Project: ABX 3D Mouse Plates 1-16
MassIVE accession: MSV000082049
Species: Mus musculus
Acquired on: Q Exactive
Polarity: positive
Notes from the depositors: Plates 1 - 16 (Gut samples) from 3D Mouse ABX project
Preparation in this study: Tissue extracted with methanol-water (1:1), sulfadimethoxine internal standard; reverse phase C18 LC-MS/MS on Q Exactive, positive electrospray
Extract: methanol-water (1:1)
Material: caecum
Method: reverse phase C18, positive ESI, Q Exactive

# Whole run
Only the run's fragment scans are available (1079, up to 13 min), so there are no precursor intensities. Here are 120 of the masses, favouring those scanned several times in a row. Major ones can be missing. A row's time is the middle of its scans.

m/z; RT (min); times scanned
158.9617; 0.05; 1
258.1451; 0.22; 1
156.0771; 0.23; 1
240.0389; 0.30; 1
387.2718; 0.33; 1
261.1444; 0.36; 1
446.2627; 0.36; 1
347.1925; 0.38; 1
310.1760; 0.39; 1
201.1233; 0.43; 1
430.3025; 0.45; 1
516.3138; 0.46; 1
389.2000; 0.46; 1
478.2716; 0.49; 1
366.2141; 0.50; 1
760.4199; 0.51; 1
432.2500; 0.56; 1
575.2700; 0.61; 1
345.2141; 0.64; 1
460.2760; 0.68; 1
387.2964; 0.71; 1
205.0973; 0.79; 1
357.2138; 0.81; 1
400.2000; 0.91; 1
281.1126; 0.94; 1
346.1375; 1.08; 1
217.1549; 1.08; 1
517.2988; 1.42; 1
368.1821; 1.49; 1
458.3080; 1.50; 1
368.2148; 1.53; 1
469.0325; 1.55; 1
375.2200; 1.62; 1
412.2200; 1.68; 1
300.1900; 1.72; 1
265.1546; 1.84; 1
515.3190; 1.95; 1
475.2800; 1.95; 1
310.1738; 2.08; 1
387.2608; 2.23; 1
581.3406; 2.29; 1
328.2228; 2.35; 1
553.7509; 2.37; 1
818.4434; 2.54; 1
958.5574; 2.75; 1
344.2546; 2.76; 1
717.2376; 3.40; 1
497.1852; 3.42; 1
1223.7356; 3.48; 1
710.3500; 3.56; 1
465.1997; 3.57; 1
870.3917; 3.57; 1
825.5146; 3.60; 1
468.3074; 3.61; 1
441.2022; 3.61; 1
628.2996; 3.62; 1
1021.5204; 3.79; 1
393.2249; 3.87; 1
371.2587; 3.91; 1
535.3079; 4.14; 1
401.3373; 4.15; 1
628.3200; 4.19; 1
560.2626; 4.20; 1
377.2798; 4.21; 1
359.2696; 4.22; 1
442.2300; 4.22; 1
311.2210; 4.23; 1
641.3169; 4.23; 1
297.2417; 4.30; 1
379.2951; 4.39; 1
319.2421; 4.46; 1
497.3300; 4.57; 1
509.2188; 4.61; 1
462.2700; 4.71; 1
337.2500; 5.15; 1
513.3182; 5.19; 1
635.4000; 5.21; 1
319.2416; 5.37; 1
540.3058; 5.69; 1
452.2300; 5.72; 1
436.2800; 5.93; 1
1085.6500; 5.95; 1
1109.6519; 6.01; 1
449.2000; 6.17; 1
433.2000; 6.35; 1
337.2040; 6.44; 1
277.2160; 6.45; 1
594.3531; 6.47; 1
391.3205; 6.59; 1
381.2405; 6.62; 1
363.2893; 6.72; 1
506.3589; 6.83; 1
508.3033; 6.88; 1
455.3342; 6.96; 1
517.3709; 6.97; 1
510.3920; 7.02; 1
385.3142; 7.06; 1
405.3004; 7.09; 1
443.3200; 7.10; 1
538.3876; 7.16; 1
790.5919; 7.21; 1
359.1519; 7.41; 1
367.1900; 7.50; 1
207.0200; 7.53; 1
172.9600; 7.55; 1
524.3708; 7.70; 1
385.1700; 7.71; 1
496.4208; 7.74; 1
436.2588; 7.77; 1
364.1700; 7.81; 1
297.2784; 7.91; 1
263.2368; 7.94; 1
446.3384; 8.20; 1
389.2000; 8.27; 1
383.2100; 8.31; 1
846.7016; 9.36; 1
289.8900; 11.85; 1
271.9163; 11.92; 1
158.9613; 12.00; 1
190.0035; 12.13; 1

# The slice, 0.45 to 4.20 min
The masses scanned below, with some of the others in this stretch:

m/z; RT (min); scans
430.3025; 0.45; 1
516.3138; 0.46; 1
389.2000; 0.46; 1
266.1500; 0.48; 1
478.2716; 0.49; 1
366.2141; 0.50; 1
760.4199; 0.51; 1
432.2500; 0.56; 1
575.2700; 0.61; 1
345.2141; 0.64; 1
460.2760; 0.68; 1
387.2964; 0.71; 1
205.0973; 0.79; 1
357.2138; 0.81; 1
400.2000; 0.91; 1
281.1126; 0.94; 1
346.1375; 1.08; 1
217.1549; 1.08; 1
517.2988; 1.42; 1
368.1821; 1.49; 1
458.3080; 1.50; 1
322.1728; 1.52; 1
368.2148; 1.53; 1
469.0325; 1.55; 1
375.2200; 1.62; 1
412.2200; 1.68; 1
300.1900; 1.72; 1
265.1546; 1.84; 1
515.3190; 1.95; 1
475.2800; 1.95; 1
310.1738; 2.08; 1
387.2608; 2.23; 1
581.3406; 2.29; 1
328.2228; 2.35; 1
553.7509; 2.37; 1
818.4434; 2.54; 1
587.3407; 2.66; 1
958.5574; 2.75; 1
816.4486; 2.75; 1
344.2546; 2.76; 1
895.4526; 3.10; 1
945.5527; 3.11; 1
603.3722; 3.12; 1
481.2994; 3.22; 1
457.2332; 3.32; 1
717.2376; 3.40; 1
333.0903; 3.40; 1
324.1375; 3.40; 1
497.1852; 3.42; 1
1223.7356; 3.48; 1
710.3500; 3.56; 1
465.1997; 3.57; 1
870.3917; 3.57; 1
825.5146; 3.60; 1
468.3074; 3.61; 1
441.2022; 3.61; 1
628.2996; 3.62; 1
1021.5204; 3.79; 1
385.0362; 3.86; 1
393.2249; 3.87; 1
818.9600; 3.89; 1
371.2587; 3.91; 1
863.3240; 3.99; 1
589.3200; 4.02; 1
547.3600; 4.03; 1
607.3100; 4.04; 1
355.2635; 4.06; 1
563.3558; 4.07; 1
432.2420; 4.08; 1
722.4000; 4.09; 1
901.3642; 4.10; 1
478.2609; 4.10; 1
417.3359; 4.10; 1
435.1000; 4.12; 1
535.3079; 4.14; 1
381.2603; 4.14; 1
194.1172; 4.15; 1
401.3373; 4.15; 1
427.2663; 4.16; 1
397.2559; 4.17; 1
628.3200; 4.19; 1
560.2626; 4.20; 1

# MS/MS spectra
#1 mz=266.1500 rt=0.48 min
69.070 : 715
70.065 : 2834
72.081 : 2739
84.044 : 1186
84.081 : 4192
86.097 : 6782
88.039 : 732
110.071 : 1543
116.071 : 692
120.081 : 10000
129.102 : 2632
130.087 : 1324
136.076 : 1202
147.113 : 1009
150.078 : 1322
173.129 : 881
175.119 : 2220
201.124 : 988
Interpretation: Best ion formula, uncertain: C13H20N3O3+. Another ion of the same compound would help confirm this.
Fragment ions:
69.070 C5H9+
70.065 C4H8N+
72.081 C4H10N+
84.044 C4H6NO+
84.081 C5H10N+
86.097 C5H12N+
88.039 C3H6NO2+
110.071 C5H8N3+
116.071 C5H10NO2+
120.081 C8H10N+
129.102 C6H13N2O+
130.087 C6H12NO2+
136.076 C8H10NO+
147.113 C6H15N2O2+
173.129 C8H17N2O2+
201.124 C9H17N2O3+

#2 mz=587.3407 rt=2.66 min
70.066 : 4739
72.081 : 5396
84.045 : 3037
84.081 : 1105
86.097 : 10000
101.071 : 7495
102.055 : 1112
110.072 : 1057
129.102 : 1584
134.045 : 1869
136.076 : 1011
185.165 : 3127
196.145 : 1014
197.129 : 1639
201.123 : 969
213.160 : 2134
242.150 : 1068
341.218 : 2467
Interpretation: C26H47N6O9+; most likely C26H46N6O9 as [M+H]+. No structure assigned.
Fragment ions:
70.066 C4H8N+
72.081 C4H10N+
84.045 C4H6NO+
84.081 C5H10N+
86.097 C5H12N+
101.071 C4H9N2O+
102.055 C4H8NO2+
110.072 C5H8N3+
129.102 C6H13N2O+
134.045 C4H8NO4+
136.076 C8H10NO+
185.165 C10H21N2O+
196.145 C10H18N3O+
197.129 C10H17N2O2+
213.160 C11H21N2O2+
242.150 C11H20N3O3+

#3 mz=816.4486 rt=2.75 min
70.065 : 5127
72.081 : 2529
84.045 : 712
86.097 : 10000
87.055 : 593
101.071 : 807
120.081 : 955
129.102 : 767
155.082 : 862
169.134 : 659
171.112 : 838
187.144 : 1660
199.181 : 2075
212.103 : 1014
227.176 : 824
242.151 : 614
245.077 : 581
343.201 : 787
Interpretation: Best ion formula, uncertain: C35H62N9O13+.
Fragment ions:
70.065 C4H8N+
72.081 C4H10N+
84.045 C4H6NO+
86.097 C5H12N+
87.055 C3H7N2O+
101.071 C4H9N2O+
120.081 C8H10N+
129.102 C6H13N2O+
155.082 C7H11N2O2+
169.134 C9H17N2O+
171.112 C8H15N2O2+
187.144 C9H19N2O2+
199.181 C11H23N2O+
212.103 C9H14N3O3+
227.176 C12H23N2O2+
245.077 C9H13N2O6+
343.201 C20H27N2O3+

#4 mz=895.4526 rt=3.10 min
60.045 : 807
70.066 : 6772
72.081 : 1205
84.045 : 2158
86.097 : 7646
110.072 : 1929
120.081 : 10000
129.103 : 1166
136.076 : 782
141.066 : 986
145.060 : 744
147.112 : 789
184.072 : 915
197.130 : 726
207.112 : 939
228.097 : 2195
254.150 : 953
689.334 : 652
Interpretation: Small ions: 145.060 C5H9N2O3+, 141.066 C6H9N2O2+, 136.076 C8H10NO+, 129.103 C6H13N2O+, 120.081 C8H10N+, 86.097 C5H12N+, 84.045 C4H6NO+, 72.081 C4H10N+, 70.066 C4H8N+, 60.045 C2H6NO+. Often a marker: 120.081 (phenylalanine immonium), 84.045 (glutamate or glutamine fragment), 70.066 (proline immonium); isomers are possible.

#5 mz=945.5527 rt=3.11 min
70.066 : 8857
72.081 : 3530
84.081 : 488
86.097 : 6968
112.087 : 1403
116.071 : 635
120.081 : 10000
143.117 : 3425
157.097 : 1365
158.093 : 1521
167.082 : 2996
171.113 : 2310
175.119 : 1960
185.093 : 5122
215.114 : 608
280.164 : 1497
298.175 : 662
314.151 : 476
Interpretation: C44H73N12O11+; most likely C44H72N12O11 as [M+H]+. No structure assigned. Likely class: Polypeptides.
Fragment ions:
70.066 C4H8N+
72.081 C4H10N+
84.081 C5H10N+
86.097 C5H12N+
112.087 C5H10N3+
116.071 C5H10NO2+
120.081 C8H10N+
143.117 C7H15N2O+
157.097 C7H13N2O2+
158.093 C6H12N3O2+
167.082 C8H11N2O2+
171.113 C8H15N2O2+
175.119 C6H15N4O2+
185.093 C8H13N2O3+
215.114 C8H15N4O3+
280.164 C10H18N9O+
314.151 C17H20N3O3+

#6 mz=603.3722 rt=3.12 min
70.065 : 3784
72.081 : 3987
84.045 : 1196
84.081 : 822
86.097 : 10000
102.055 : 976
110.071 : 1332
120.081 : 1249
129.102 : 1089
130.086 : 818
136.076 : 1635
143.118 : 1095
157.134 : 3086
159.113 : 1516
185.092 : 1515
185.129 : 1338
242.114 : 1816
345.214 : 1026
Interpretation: Best ion formula, uncertain: C27H51N6O9+.
Fragment ions:
70.065 C4H8N+
72.081 C4H10N+
84.045 C4H6NO+
84.081 C5H10N+
86.097 C5H12N+
102.055 C4H8NO2+
110.071 C5H8N3+
120.081 C8H10N+
129.102 C6H13N2O+
130.086 C6H12NO2+
136.076 C8H10NO+
143.118 C7H15N2O+
157.134 C8H17N2O+
159.113 C7H15N2O2+
185.092 C8H13N2O3+
185.129 C9H17N2O2+
242.114 C10H16N3O4+
345.214 C15H29N4O5+

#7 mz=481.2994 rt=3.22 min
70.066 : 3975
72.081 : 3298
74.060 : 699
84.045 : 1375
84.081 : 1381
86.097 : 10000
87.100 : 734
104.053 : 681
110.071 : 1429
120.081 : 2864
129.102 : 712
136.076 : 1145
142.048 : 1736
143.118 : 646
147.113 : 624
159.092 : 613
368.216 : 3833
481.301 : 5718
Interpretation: C22H42N4NaO6+; most likely C22H42N4O6 as [M+Na]+. No structure assigned. Likely class: Polypeptides. Another ion of the same compound would help confirm this.
Fragment ions:
70.066 C4H8N+
72.081 C4H10N+
74.060 C3H8NO+
84.045 C4H6NO+
84.081 C5H10N+
86.097 C5H12N+
110.071 C5H8N3+
120.081 C8H10N+
129.102 C6H13N2O+
136.076 C8H10NO+
142.048 C4H9NNaO3+
143.118 C7H15N2O+
147.113 C6H15N2O2+
159.092 C10H11N2+
368.216 C16H31N3NaO5+
481.301 C22H42N4NaO6+ precursor

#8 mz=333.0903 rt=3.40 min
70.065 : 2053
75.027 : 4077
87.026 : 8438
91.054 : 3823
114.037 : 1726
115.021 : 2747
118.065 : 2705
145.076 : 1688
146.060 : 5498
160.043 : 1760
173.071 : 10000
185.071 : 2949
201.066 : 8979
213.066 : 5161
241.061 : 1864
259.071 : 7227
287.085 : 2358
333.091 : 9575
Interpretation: Best ion formula, uncertain: C16H17N2O4S+.
Fragment ions:
70.065 C4H8N+
75.027 C3H7S+
87.026 C4H7S+
91.054 C7H7+
114.037 C5H8NS+
115.021 C5H7OS+
118.065 C8H8N+
145.076 C9H9N2+
146.060 C9H8NO+
160.043 C6H10NO2S+
173.071 C10H9N2O+
185.071 C11H9N2O+
201.066 C11H9N2O2+
213.066 C12H9N2O2+
241.061 C13H9N2O3+
259.071 C13H11N2O4+
287.085 C15H15N2O2S+
333.091 C16H17N2O4S+ precursor

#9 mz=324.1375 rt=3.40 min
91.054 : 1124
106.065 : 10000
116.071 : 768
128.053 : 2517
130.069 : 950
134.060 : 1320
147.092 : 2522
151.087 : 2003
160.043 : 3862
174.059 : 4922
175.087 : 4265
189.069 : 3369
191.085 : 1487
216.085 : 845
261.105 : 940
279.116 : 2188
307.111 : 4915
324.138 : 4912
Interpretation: Ion formula C15H22N3O3S+; adduct and structure open. Likely class: Carboxylic acids and derivatives.
Fragment ions:
91.054 C7H7+
106.065 C7H8N+
116.071 C5H10NO2+
128.053 C6H10NS+
130.069 C6H12NS+
134.060 C8H8NO+
147.092 C9H11N2+
151.087 C8H11N2O+
160.043 C6H10NO2S+
174.059 C7H12NO2S+
175.087 C10H11N2O+
189.069 C7H13N2O2S+
191.085 C7H15N2O2S+
216.085 C13H14NS+
261.105 C14H17N2OS+
279.116 C14H19N2O2S+
307.111 C15H19N2O3S+
324.138 C15H22N3O3S+ precursor

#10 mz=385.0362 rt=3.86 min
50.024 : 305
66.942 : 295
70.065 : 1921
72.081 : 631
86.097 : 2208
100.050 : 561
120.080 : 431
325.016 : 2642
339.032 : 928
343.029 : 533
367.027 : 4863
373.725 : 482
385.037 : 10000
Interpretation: Formula only (level 4): C10H12N2O14, [M+H]+.
Fragment ions:
70.065 C4H8N+
72.081 C4H10N+
325.016 C8H9N2O12+
339.032 C9H11N2O12+
367.027 C10H11N2O13+
385.037 C10H13N2O14+ precursor

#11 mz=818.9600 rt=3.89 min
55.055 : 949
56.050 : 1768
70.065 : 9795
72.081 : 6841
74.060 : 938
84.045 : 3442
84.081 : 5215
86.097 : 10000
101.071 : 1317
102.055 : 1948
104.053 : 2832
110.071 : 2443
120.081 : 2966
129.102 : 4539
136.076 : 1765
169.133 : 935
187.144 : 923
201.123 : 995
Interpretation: Small ions: 129.102 C6H13N2O+, 120.081 C8H10N+, 110.071 C5H8N3+, 102.055 C4H8NO2+, 101.071 C4H9N2O+, 86.097 C5H12N+, 84.081 C5H10N+, 84.045 C4H6NO+, 74.060 C3H8NO+, 72.081 C4H10N+, 70.065 C4H8N+, 56.050 C3H6N+, 55.055 C4H7+. Often a marker: 120.081 (phenylalanine immonium), 110.071 (histidine immonium), 86.097 (leucine or isoleucine immonium); isomers are possible.

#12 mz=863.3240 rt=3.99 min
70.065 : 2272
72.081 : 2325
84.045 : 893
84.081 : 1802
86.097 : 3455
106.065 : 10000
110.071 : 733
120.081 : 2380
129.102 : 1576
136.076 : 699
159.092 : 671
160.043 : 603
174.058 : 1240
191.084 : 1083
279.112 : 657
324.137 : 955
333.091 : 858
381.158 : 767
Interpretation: Small ions: 159.092 C10H11N2+, 136.076 C8H10NO+, 129.102 C6H13N2O+, 120.081 C8H10N+, 110.071 C5H8N3+, 106.065 C7H8N+, 86.097 C5H12N+, 84.081 C5H10N+, 84.045 C4H6NO+, 72.081 C4H10N+, 70.065 C4H8N+. Often a marker: 120.081 (phenylalanine immonium), 86.097 (leucine or isoleucine immonium), 84.081 (lysine or pipecolate immonium); isomers are possible.

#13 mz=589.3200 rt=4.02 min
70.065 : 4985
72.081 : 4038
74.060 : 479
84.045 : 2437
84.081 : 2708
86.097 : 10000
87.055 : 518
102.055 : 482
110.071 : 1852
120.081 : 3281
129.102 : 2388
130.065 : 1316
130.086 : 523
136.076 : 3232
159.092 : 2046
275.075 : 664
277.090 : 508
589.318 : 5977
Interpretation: Small ions: 159.092 C10H11N2+, 136.076 C8H10NO+, 130.086 C6H12NO2+, 130.065 C9H8N+, 129.102 C6H13N2O+, 120.081 C8H10N+, 110.071 C5H8N3+, 87.055 C3H7N2O+, 86.097 C5H12N+, 84.081 C5H10N+, 84.045 C4H6NO+, 72.081 C4H10N+, 70.065 C4H8N+. Often a marker: 159.092 (tryptophan immonium), 136.076 (tyrosine immonium), 120.081 (phenylalanine immonium); isomers are possible. Candidate ion formulas, none certain: C25H45N6O10+, score 0.11.

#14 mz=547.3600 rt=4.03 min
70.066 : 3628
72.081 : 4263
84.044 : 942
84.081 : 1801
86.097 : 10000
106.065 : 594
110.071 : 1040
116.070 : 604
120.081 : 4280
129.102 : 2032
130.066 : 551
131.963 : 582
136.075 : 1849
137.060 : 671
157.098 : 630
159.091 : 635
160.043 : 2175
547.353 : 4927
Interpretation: Best ion formula, uncertain: C30H48N3O6+. What was isolated is the M+1 isotope of that ion.

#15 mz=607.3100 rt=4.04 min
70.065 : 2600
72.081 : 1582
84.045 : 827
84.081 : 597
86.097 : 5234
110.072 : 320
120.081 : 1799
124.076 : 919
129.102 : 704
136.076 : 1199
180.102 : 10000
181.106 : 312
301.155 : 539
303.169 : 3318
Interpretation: Best ion formula, uncertain: C33H43N4O7+. A better scan would help confirm this.
Fragment ions:
70.065 C4H8N+
72.081 C4H10N+
84.045 C4H6NO+
84.081 C5H10N+
86.097 C5H12N+
120.081 C8H10N+
124.076 C7H10NO+
129.102 C6H13N2O+
136.076 C8H10NO+
180.102 C10H14NO2+
301.155 C17H21N2O3+
303.169 C17H23N2O3+

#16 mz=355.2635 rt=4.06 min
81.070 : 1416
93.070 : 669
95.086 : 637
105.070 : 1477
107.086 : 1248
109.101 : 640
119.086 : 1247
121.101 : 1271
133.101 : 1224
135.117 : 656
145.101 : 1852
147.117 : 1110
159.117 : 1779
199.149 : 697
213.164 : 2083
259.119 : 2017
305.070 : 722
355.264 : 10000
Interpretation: Small ions: 159.117 C12H15+, 147.117 C11H15+, 145.101 C11H13+, 135.117 C10H15+, 133.101 C10H13+, 121.101 C9H13+, 119.086 C9H11+, 109.101 C8H13+, 107.086 C8H11+, 105.070 C8H9+, 95.086 C7H11+, 93.070 C7H9+, 81.070 C6H9+.

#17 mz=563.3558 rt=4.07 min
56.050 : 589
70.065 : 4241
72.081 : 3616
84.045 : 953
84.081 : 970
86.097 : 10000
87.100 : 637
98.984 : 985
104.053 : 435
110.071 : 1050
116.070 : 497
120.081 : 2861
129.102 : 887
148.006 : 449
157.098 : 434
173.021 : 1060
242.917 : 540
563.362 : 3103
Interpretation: Small ions: 120.081 C8H10N+, 110.071 C5H8N3+, 86.097 C5H12N+, 84.081 C5H10N+, 84.045 C4H6NO+, 72.081 C4H10N+, 70.065 C4H8N+, 56.050 C3H6N+. Often a marker: 120.081 (phenylalanine immonium), 86.097 (leucine or isoleucine immonium), 70.065 (proline immonium); isomers are possible.

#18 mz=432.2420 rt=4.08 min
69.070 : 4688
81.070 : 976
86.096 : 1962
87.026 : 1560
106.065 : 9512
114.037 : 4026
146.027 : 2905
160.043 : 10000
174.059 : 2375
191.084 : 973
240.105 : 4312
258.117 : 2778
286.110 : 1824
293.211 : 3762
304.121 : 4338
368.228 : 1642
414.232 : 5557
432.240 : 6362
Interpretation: C21H38NO6S+; most likely C21H37NO6S as [M+H]+. No structure assigned.
Fragment ions:
69.070 C5H9+
81.070 C6H9+
86.096 C5H12N+
87.026 C4H7S+
106.065 C7H8N+
114.037 C5H8NS+
146.027 C5H8NO2S+
160.043 C6H10NO2S+
174.059 C7H12NO2S+
240.105 C12H18NO2S+
258.117 C12H20NO3S+
286.110 C13H20NO4S+
293.211 C18H29O3+
304.121 C13H22NO5S+
414.232 C21H36NO5S+
432.240 C21H38NO6S+ precursor

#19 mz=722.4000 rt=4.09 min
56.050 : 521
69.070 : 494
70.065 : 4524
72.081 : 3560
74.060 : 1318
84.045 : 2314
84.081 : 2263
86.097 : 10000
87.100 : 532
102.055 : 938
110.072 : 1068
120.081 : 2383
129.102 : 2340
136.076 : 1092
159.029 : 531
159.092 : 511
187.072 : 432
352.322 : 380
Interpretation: Small ions: 159.092 C10H11N2+, 136.076 C8H10NO+, 129.102 C6H13N2O+, 120.081 C8H10N+, 110.072 C5H8N3+, 102.055 C4H8NO2+, 86.097 C5H12N+, 84.081 C5H10N+, 84.045 C4H6NO+, 74.060 C3H8NO+, 72.081 C4H10N+, 70.065 C4H8N+, 56.050 C3H6N+. Often a marker: 120.081 (phenylalanine immonium), 86.097 (leucine or isoleucine immonium), 84.081 (lysine or pipecolate immonium); isomers are possible.

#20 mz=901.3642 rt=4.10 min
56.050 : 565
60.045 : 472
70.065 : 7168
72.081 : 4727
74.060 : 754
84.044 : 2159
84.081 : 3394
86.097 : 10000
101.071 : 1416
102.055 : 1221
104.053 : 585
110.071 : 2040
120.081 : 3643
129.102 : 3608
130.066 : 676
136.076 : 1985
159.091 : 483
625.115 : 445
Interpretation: Small ions: 136.076 C8H10NO+, 130.066 C9H8N+, 120.081 C8H10N+, 110.071 C5H8N3+, 102.055 C4H8NO2+, 101.071 C4H9N2O+, 86.097 C5H12N+, 84.081 C5H10N+, 84.044 C4H6NO+, 74.060 C3H8NO+, 72.081 C4H10N+, 70.065 C4H8N+, 56.050 C3H6N+. Often a marker: 136.076 (tyrosine immonium), 120.081 (phenylalanine immonium), 110.071 (histidine immonium); isomers are possible.

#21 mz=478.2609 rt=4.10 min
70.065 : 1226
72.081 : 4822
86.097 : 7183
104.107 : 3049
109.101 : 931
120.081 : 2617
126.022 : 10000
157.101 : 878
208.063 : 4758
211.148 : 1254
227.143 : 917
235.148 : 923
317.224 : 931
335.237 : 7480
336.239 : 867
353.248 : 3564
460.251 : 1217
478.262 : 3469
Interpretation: Ion formula C26H40NO5S+; adduct and structure open. Likely class: Steroids and steroid derivatives.
Fragment ions:
70.065 C4H8N+
72.081 C4H10N+
86.097 C5H12N+
104.107 C5H14NO+
109.101 C8H13+
120.081 C8H10N+
126.022 C2H8NO3S+
157.101 C12H13+
208.063 C7H14NO4S+
211.148 C16H19+
227.143 C16H19O+
235.148 C18H19+
335.237 C24H31O+
353.248 C24H33O2+
460.251 C26H38NO4S+
478.262 C26H40NO5S+ precursor
Chance of each structure for C26H43NO7S [M+H-2H2O]+:
0.12 7-oxo-taurodeoxycholate, CC(CCC(=O)NCCS(=O)(=O)O)C1CCC2C3C(=O)CC4CC(O)CCC4(C)C3CC(O)C12C
0.88 none of these

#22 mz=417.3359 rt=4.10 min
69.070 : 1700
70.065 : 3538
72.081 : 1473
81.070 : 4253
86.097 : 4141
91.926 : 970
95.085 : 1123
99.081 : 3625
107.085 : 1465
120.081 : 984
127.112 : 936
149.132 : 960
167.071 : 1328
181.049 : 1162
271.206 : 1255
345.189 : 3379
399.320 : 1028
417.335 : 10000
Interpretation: Small ions: 167.071 C9H11O3+, 149.132 C11H17+, 127.112 C8H15O+, 120.081 C8H10N+, 107.085 C8H11+, 99.081 C6H11O+, 95.085 C7H11+, 86.097 C5H12N+, 81.070 C6H9+, 72.081 C4H10N+, 70.065 C4H8N+, 69.070 C5H9+. Often a marker: 120.081 (phenylalanine immonium), 86.097 (leucine or isoleucine immonium), 70.065 (proline immonium); isomers are possible.

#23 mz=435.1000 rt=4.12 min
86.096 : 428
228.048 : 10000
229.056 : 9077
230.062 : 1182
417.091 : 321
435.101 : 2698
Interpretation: Candidate ion formulas, none certain: C23H19N2O5S+, score 0.10.

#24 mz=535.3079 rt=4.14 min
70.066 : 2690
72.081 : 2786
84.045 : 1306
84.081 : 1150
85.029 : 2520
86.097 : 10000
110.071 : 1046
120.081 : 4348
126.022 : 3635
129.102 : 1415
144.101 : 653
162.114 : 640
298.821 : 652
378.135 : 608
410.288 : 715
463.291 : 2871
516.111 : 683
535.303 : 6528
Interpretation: Small ions: 120.081 C8H10N+, 110.071 C5H8N3+, 86.097 C5H12N+, 85.029 C4H5O2+, 84.081 C5H10N+, 84.045 C4H6NO+, 72.081 C4H10N+, 70.066 C4H8N+. Often a marker: 120.081 (phenylalanine immonium), 86.097 (leucine or isoleucine immonium), 70.066 (proline immonium); isomers are possible.

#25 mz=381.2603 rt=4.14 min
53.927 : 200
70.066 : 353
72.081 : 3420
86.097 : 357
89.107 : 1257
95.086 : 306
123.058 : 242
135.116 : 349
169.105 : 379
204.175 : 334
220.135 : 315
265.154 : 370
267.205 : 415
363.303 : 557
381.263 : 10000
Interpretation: Small ions: 95.086 C7H11+, 89.107 C4H13N2+, 86.097 C5H12N+, 72.081 C4H10N+, 70.066 C4H8N+. Candidate ion formulas, none certain: C18H41N2O2S2+, score 0.17; C18H33N6O3+, score 0.09.

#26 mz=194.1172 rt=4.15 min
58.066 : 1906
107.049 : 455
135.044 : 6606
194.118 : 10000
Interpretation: Tentatively (4-carboxyphenyl)methyl-trimethylazanium, C[N+](C)(C)Cc1ccc(C(=O)O)cc1 or a related isomer (C11H16NO2, [M]+).
Fragment ions:
58.066 C3H8N+
107.049 C7H7O+
135.044 C8H7O2+
194.118 C11H16NO2+ precursor
Chance of each structure for C11H16NO2 [M]+:
0.35 (4-carboxyphenyl)methyl-trimethylazanium, C[N+](C)(C)Cc1ccc(C(=O)O)cc1
0.06 (3-carboxyphenyl)methyl-trimethylazanium, C[N+](C)(C)Cc1cccc(C(=O)O)c1
0.59 none of these

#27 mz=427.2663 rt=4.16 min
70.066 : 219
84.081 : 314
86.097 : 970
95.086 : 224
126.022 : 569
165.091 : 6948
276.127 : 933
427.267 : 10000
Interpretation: Small ions: 86.097 C5H12N+.

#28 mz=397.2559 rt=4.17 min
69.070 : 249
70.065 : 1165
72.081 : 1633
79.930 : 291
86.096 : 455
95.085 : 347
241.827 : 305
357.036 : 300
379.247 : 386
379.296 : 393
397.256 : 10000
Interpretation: Precursor loses H2O to 379.247. Small ions: 95.085 C7H11+, 86.096 C5H12N+, 72.081 C4H10N+, 70.065 C4H8N+, 69.070 C5H9+. Often a marker: 86.096 (leucine or isoleucine immonium), 70.065 (proline immonium); isomers are possible.

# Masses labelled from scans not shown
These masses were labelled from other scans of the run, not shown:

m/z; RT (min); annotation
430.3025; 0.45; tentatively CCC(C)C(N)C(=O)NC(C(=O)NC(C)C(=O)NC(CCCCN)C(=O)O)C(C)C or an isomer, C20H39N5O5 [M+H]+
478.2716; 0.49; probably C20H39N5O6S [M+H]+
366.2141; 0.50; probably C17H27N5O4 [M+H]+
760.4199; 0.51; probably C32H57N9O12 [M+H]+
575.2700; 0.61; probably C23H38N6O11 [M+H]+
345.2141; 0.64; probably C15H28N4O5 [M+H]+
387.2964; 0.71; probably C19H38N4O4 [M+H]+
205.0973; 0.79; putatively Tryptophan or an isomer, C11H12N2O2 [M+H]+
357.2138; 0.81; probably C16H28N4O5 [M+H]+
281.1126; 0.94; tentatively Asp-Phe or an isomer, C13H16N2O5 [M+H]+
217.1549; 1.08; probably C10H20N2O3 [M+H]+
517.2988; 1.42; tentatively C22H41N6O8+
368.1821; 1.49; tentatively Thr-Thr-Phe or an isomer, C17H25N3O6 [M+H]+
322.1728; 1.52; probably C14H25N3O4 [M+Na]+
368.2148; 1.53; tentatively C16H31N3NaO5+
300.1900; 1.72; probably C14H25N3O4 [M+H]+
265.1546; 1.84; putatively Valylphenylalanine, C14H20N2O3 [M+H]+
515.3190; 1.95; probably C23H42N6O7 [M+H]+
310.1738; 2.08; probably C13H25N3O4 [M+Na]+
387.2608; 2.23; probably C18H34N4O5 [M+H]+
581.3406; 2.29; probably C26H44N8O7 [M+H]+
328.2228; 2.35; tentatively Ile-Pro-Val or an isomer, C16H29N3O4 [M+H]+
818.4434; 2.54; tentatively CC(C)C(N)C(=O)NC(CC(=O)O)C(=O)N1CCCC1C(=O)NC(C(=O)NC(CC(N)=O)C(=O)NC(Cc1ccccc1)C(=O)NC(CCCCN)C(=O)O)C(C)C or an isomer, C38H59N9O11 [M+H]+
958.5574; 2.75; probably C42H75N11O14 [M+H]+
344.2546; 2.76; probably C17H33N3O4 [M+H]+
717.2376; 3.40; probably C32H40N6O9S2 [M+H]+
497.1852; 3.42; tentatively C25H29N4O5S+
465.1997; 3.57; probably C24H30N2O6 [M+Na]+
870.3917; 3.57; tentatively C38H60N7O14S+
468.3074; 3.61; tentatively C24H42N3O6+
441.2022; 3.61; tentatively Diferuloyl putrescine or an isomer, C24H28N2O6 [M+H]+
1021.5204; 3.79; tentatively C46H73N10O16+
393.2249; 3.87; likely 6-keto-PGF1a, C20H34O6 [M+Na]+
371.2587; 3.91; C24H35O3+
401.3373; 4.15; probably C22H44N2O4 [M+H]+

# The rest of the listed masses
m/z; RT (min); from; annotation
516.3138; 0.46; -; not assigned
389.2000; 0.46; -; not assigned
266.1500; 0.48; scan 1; tentatively C13H20N3O3+
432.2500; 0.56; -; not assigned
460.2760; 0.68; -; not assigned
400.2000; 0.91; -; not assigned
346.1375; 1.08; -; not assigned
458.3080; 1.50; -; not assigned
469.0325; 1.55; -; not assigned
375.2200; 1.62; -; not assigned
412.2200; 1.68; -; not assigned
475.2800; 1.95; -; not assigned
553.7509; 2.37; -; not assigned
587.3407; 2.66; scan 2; probably C26H46N6O9 [M+H]+
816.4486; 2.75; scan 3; tentatively C35H62N9O13+
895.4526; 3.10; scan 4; not assigned
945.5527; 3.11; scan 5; probably C44H72N12O11 [M+H]+
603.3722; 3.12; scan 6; tentatively C27H51N6O9+
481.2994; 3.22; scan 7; probably C22H42N4O6 [M+Na]+
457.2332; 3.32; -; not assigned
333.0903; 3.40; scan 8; tentatively C16H17N2O4S+
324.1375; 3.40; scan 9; C15H22N3O3S+
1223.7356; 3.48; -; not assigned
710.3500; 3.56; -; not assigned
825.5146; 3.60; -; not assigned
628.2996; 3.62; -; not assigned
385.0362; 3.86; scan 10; probably C10H12N2O14 [M+H]+
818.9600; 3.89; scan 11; not assigned
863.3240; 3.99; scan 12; not assigned
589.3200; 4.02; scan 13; not assigned
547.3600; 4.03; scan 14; perhaps an isotope peak of C30H48N3O6+
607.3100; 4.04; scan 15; tentatively C33H43N4O7+
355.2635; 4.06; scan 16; not assigned
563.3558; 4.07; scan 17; not assigned
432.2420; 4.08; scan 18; probably C21H37NO6S [M+H]+
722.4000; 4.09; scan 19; not assigned
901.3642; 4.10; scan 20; not assigned
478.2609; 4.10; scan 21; C26H40NO5S+
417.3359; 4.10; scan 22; not assigned
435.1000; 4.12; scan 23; not assigned
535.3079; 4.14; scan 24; not assigned
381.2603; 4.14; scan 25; not assigned
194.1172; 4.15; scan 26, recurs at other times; tentatively (4-carboxyphenyl)methyl-trimethylazanium or an isomer, C11H16NO2 [M]+, usually a lab contaminant (perhaps background, or a peak's tail)
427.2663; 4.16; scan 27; not assigned
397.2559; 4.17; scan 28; not assigned
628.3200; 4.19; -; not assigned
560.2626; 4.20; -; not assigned